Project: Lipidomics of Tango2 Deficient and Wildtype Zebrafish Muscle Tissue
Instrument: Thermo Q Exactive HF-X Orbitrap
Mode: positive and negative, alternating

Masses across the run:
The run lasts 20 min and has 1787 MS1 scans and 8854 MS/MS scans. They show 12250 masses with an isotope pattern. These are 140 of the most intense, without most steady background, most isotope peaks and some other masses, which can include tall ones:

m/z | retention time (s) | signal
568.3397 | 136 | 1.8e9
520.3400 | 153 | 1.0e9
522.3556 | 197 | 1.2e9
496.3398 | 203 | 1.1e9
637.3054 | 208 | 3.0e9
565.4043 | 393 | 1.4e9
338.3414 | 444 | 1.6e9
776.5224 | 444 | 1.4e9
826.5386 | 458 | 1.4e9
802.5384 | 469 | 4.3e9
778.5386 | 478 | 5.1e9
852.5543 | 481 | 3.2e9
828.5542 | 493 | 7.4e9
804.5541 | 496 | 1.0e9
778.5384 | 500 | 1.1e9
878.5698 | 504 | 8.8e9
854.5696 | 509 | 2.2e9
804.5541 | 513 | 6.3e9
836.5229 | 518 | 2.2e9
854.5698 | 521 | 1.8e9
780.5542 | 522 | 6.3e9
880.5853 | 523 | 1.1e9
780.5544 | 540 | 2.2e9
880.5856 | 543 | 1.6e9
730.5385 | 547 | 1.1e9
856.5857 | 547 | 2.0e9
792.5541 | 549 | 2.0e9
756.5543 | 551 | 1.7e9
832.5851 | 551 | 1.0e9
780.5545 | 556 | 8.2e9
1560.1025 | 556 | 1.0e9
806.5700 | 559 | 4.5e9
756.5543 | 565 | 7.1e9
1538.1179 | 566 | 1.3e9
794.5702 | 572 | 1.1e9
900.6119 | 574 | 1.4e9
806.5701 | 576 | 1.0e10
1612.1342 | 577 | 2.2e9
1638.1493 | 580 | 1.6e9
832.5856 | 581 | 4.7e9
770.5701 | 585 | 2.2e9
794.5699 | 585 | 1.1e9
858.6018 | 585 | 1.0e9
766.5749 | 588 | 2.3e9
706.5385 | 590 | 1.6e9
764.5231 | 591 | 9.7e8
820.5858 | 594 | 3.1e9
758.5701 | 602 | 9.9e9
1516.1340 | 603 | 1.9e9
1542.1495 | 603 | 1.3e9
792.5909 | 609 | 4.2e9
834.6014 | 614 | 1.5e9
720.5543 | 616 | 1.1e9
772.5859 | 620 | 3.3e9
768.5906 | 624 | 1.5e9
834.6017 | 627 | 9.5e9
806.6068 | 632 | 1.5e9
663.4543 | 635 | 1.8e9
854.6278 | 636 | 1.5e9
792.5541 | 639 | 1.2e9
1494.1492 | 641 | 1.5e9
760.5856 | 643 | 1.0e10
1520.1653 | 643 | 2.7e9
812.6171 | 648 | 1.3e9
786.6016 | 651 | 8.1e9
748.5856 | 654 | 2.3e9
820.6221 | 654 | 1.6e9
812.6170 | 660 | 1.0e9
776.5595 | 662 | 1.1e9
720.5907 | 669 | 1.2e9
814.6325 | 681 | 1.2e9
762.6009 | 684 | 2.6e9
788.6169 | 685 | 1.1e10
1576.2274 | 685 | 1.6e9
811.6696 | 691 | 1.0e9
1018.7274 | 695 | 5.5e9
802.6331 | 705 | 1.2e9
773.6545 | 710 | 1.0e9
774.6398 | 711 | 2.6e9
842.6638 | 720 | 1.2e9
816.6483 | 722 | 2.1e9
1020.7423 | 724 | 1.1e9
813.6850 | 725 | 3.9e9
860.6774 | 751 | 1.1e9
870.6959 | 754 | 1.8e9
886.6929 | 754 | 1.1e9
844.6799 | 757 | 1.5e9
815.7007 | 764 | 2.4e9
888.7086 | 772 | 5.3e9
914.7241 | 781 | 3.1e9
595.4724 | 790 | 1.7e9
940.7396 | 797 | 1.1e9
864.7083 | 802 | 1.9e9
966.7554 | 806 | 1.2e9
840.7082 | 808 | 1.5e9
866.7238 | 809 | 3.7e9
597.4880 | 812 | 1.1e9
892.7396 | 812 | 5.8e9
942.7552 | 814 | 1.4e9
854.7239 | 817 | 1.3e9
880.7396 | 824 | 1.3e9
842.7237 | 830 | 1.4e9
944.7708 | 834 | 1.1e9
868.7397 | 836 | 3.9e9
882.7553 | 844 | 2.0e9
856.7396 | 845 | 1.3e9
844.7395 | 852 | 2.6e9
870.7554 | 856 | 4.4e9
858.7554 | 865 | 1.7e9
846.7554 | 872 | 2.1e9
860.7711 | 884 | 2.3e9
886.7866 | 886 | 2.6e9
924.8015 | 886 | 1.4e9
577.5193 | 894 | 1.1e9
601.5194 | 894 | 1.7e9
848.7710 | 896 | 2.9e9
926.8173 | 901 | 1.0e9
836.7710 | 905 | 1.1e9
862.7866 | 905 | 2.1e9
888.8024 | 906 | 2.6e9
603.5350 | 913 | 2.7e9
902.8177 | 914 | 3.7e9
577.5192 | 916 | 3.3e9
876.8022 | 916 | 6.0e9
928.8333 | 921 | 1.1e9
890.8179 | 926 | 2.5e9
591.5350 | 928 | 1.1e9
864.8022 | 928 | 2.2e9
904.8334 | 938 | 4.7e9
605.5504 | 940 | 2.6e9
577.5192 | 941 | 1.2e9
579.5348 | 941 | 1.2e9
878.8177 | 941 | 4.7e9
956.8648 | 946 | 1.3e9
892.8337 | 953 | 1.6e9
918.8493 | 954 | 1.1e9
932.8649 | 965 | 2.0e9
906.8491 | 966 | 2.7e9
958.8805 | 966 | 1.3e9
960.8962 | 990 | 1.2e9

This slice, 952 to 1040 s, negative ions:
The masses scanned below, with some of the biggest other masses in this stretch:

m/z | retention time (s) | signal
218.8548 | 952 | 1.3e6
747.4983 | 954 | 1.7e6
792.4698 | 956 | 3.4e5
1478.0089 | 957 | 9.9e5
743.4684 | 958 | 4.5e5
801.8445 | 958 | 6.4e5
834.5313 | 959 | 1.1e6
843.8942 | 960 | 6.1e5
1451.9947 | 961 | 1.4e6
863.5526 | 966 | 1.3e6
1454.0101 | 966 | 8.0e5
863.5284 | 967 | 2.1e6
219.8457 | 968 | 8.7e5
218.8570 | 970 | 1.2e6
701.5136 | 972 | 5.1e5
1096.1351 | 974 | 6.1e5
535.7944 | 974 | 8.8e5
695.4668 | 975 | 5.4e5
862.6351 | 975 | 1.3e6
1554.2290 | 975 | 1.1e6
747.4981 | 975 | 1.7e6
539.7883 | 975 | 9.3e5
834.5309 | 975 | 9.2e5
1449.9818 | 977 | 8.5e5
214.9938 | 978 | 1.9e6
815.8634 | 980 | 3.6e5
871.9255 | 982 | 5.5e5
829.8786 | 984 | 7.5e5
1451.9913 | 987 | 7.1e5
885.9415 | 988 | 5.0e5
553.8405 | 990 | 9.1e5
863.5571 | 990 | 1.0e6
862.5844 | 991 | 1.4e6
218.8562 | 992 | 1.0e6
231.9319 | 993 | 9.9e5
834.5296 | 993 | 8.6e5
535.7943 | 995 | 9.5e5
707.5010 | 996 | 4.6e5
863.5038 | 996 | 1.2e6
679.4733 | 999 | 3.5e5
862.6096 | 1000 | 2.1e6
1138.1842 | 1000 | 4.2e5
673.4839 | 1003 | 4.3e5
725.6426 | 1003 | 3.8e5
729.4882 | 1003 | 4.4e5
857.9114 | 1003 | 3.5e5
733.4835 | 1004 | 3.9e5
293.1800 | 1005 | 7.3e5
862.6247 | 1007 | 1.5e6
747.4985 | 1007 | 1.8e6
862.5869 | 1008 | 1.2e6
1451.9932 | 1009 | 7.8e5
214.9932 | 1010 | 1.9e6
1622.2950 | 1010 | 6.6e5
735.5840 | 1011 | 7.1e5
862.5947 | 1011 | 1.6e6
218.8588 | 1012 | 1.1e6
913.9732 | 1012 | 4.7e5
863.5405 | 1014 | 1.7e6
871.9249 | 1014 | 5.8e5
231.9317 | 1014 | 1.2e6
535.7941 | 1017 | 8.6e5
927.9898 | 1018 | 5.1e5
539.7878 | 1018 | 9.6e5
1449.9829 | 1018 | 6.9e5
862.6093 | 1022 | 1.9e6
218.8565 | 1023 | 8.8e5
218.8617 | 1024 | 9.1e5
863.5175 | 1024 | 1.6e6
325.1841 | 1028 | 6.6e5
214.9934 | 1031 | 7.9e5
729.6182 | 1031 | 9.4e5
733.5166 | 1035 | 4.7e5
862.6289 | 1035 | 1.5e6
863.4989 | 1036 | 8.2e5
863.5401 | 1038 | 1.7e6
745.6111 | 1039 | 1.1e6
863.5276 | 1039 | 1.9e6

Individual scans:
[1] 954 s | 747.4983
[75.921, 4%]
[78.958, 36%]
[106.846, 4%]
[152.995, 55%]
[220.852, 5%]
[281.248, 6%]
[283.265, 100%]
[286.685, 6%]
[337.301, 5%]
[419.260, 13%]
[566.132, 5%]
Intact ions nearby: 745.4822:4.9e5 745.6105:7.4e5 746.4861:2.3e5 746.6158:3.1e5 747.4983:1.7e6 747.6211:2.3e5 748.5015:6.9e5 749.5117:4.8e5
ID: Ion C43H72O8P-, likely [M-H]- of C43H73O8P; structure open. (p = 0.84).
Peaks: 419.260 C21H40O6P-; 283.265 C18H35O2-

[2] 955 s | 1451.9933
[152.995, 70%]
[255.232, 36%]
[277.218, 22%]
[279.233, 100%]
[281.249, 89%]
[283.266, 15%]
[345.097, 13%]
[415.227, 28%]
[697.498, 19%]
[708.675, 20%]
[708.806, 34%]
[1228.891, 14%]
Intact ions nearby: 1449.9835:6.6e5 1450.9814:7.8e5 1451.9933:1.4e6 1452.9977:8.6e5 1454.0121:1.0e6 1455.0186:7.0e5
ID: Ion formula probably C81H145O17P2-.

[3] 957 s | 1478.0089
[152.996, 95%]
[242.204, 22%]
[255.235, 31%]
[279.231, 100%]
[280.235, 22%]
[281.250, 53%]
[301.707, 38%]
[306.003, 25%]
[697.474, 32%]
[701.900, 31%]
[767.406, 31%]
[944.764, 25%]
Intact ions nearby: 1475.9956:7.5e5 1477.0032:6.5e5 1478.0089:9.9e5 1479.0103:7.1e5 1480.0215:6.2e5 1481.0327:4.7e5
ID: Ion formula probably C83H145O17P2-. What was isolated is the M+2 isotope of that ion.

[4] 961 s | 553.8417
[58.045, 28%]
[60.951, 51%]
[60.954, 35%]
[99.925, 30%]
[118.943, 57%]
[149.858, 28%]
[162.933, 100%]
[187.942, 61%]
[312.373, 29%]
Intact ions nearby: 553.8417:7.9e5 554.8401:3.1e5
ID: Likely inorganic or metal-containing ion. (p = 0.65)

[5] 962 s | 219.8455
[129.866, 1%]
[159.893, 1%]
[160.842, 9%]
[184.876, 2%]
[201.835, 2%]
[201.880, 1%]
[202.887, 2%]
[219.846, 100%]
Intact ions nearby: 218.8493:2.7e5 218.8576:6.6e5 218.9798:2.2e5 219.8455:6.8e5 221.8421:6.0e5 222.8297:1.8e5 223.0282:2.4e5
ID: Likely inorganic or metal-containing ion. (p = 0.80)

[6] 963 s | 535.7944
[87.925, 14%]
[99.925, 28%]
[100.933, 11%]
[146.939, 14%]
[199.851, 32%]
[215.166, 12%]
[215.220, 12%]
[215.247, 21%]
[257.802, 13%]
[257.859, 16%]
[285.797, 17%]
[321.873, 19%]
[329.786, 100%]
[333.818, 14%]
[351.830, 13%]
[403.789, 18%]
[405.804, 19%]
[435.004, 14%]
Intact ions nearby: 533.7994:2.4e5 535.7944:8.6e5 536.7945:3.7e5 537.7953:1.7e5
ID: Likely inorganic or metal-containing ion. (p = 0.80)

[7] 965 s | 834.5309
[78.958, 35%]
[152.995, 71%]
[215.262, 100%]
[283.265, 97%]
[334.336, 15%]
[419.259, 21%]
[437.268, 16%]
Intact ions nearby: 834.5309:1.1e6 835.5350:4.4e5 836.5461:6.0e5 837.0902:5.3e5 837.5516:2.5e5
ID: Ion formula probably C46H77NO10P-.

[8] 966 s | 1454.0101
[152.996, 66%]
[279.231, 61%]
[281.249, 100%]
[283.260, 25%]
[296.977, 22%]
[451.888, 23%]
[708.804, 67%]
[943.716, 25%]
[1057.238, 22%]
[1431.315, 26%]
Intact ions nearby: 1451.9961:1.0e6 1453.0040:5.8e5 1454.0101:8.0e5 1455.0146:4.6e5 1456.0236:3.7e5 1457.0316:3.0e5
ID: Ion formula probably C81H145O17P2-. What was isolated is the M+2 isotope of that ion.

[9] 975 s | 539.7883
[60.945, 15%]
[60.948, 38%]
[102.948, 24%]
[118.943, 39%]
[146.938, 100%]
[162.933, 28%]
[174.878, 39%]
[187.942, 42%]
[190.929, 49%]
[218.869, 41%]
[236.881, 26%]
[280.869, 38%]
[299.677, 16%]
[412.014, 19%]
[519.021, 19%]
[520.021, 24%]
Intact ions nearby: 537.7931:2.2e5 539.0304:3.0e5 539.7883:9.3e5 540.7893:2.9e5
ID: Likely inorganic or metal-containing ion. (p = 0.80)

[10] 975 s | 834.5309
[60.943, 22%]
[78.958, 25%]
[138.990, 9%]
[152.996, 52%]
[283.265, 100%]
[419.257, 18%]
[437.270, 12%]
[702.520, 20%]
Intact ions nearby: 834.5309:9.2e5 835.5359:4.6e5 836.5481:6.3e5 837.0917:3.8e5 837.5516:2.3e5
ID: Ion C46H77NO10P-, likely [M-H]- of C46H78NO10P; structure open. (p = 0.95). Class: Glycerophospholipids.
Peaks: 437.270 C21H42O7P-; 283.265 C18H35O2-; 152.996 C3H6O5P-

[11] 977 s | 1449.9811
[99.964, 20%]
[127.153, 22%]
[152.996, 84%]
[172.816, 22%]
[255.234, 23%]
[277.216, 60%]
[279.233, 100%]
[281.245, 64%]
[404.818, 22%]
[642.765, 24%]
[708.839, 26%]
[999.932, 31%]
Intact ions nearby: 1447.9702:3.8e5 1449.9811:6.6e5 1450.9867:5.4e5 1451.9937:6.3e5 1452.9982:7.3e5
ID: Ion C81H143O17P2-, likely [M-H]- of C81H144O17P2; structure open.

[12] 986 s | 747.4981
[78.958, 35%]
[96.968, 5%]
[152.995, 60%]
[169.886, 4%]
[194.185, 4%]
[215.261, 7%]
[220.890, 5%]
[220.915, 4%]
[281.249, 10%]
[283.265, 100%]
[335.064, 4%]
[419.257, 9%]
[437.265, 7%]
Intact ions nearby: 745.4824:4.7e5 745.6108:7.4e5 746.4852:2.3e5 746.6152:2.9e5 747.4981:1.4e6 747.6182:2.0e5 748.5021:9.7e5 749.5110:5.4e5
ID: Ion C43H72O8P-, likely [M-H]- of C43H73O8P; structure open. (p = 0.84).
Peaks: 283.265 C18H35O2-

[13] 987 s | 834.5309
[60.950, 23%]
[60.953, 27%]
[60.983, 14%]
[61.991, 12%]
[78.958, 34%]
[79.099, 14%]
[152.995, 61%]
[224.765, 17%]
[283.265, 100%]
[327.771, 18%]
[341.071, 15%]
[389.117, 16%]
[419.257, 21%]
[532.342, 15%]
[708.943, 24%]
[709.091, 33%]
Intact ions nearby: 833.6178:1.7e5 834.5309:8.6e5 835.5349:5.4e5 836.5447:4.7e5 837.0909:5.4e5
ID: Ion formula probably C46H77NO10P-.

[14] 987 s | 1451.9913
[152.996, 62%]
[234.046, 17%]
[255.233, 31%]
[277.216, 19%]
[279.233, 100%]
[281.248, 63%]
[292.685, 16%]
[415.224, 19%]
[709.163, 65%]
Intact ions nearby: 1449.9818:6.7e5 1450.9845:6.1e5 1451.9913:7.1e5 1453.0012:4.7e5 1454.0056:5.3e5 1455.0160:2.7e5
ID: Ion formula probably C81H145O17P2-.

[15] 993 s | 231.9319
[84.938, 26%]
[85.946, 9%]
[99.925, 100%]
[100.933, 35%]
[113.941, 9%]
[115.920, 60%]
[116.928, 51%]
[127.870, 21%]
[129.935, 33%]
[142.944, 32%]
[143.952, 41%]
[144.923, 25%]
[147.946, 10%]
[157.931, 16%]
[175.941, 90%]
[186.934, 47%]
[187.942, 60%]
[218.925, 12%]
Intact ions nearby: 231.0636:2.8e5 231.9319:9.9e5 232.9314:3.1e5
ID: Likely inorganic or metal-containing ion. (p = 0.80)

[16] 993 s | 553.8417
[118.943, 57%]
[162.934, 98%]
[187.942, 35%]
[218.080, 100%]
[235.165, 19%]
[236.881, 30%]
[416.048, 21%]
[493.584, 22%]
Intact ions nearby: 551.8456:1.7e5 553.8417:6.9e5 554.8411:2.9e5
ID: Likely inorganic or metal-containing ion. (p = 0.65)

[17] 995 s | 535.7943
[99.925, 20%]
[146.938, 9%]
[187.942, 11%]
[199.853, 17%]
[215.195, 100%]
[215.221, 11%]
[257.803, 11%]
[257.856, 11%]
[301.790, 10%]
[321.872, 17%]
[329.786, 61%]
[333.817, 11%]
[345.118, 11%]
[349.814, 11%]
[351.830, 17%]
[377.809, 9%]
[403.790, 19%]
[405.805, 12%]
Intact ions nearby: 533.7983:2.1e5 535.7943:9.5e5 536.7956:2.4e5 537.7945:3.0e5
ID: Likely inorganic or metal-containing ion. (p = 0.80)

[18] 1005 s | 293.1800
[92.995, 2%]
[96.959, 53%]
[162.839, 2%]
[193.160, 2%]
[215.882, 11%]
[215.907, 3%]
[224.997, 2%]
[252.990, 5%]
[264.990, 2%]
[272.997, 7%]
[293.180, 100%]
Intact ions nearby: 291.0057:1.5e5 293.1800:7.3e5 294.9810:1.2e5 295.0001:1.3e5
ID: Ion C14H29O4S-, likely [M-H]- of C14H30O4S; structure open.

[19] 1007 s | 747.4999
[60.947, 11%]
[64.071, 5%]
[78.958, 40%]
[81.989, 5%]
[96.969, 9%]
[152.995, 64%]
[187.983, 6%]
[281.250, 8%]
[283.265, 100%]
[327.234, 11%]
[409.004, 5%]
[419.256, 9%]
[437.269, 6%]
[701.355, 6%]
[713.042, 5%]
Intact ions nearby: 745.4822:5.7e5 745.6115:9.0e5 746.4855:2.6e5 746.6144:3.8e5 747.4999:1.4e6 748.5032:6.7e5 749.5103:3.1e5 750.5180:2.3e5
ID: [M-H]- of PA 18:0_22:6, C43H73O8P (rule-based lipid annotation). Double-bond positions are not determined.
Peaks: 437.269 C21H42O7P-; 327.234 C22H31O2-; 283.265 C18H35O2-; 281.250 C18H33O2-

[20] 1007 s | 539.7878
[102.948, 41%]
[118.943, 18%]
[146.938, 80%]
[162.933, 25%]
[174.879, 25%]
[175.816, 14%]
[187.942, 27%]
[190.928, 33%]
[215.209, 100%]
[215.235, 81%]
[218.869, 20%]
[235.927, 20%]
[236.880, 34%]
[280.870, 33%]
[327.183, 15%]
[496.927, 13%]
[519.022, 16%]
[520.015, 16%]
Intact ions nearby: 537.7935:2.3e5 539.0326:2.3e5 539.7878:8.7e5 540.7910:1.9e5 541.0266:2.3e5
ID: Likely inorganic or metal-containing ion. (p = 0.80)

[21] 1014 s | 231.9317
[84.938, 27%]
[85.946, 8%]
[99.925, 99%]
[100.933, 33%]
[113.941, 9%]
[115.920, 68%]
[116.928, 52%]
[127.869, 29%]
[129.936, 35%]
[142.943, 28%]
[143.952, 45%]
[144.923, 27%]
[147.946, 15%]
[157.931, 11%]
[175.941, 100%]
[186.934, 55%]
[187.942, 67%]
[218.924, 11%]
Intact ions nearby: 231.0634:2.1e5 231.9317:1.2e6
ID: Likely inorganic or metal-containing ion. (p = 0.80)

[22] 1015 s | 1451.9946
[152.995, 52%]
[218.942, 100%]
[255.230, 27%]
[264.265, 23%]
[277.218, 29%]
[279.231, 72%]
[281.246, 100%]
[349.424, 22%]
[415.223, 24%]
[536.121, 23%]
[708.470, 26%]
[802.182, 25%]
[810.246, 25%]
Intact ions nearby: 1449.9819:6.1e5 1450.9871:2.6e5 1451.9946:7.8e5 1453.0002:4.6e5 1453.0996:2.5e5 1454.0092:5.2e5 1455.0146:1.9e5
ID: Ion formula probably C81H145O17P2-. This scan alone may not settle the call.

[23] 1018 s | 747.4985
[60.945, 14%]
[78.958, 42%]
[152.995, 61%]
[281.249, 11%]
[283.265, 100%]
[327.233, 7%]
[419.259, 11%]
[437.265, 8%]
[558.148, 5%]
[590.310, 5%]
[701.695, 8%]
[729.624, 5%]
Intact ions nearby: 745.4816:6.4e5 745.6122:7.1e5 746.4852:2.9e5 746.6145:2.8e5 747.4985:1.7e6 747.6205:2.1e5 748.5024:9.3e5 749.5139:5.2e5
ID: phosphatidic acid; PA 18:0_22:6; C43H73O8P; [M-H]-.
Peaks: 419.259 C21H40O6P-; 327.233 C15H36O5P-; 283.265 C18H35O2-

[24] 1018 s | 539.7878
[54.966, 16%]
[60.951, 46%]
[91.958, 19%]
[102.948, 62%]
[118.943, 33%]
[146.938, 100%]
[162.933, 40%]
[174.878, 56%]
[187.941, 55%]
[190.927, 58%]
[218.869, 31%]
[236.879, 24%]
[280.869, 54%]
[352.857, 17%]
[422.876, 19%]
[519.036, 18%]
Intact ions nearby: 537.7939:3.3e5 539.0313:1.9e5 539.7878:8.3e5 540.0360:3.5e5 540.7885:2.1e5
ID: Likely inorganic or metal-containing ion. (p = 0.80)

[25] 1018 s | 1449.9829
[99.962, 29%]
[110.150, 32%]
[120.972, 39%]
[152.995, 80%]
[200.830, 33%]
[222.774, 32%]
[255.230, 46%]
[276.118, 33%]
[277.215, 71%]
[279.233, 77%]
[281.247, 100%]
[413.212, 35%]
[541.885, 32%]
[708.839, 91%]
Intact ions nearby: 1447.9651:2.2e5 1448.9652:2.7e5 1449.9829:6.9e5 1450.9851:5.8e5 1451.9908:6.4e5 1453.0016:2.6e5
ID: Ion formula probably C81H143O17P2-.

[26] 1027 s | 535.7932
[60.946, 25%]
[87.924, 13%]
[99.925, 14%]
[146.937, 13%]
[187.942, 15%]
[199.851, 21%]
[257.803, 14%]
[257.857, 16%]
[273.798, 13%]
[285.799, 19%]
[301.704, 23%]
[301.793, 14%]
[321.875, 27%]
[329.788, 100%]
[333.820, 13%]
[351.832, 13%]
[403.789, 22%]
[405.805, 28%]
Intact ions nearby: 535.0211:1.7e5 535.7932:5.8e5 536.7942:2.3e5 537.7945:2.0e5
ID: Likely inorganic or metal-containing ion. (p = 0.80)

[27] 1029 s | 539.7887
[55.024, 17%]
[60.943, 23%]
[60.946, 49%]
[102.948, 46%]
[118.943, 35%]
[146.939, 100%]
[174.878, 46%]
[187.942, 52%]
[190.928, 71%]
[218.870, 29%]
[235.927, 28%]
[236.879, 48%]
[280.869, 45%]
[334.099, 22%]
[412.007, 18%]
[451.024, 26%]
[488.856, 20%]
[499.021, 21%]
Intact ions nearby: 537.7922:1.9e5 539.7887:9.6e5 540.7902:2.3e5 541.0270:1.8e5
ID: Likely inorganic or metal-containing ion. (p = 0.80)

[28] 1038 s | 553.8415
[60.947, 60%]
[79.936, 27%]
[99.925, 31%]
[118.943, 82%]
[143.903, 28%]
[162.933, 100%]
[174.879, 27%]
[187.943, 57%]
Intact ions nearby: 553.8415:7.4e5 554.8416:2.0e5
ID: Likely inorganic or metal-containing ion. (p = 0.80)

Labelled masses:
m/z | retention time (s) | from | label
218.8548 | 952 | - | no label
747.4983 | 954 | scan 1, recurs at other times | probably C43H73O8P [M-H]- (perhaps background, or a peak's tail)
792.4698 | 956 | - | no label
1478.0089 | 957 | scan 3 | perhaps an isotope peak of C83H145O17P2-
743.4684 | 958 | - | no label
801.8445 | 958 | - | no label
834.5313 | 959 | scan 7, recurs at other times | tentatively C46H77NO10P- (perhaps background, or a peak's tail)
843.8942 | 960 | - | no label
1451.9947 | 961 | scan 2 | tentatively C81H145O17P2-
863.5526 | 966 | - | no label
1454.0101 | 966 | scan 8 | perhaps an isotope peak of C81H145O17P2-
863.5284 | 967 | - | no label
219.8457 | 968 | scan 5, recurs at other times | probably an inorganic or metal-containing ion (perhaps background, or a peak's tail)
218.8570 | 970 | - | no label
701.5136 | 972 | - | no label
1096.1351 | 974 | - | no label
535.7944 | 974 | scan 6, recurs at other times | probably an inorganic or metal-containing ion (perhaps background, or a peak's tail)
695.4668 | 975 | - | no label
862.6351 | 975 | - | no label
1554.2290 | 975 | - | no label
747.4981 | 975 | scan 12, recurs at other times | probably C43H73O8P [M-H]- (perhaps background, or a peak's tail)
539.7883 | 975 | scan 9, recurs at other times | probably an inorganic or metal-containing ion (perhaps background, or a peak's tail)
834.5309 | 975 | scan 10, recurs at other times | probably C46H78NO10P [M-H]- (perhaps background, or a peak's tail)
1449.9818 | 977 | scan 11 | probably C81H144O17P2 [M-H]-
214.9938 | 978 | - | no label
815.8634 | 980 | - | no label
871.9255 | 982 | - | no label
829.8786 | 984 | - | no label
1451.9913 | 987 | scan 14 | tentatively C81H145O17P2-
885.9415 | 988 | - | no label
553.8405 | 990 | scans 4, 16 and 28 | probably an inorganic or metal-containing ion
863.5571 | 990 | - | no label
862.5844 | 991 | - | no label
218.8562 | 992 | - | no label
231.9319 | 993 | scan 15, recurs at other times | probably an inorganic or metal-containing ion (perhaps background, or a peak's tail)
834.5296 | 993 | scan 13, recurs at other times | tentatively C46H77NO10P- (perhaps background, or a peak's tail)
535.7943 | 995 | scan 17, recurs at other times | probably an inorganic or metal-containing ion (perhaps background, or a peak's tail)
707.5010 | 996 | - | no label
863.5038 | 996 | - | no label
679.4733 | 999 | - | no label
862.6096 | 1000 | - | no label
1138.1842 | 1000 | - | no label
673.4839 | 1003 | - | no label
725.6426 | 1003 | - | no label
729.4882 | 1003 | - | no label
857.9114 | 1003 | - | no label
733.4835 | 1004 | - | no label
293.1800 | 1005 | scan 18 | probably C14H30O4S [M-H]-
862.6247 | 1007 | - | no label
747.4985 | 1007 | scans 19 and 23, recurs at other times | PA 18:0_22:6, C43H73O8P [M-H]- (perhaps background, or a peak's tail)
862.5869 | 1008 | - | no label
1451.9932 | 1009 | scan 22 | tentatively C81H145O17P2-
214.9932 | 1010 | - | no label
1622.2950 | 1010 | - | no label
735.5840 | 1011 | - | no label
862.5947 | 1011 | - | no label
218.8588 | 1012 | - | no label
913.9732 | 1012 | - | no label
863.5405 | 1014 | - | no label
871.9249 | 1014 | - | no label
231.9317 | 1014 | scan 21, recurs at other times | probably an inorganic or metal-containing ion (perhaps background, or a peak's tail)
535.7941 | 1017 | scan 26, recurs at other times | probably an inorganic or metal-containing ion (perhaps background, or a peak's tail)
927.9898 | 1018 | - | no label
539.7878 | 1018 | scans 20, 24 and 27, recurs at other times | probably an inorganic or metal-containing ion (perhaps background, or a peak's tail)
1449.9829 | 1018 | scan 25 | tentatively C81H143O17P2-
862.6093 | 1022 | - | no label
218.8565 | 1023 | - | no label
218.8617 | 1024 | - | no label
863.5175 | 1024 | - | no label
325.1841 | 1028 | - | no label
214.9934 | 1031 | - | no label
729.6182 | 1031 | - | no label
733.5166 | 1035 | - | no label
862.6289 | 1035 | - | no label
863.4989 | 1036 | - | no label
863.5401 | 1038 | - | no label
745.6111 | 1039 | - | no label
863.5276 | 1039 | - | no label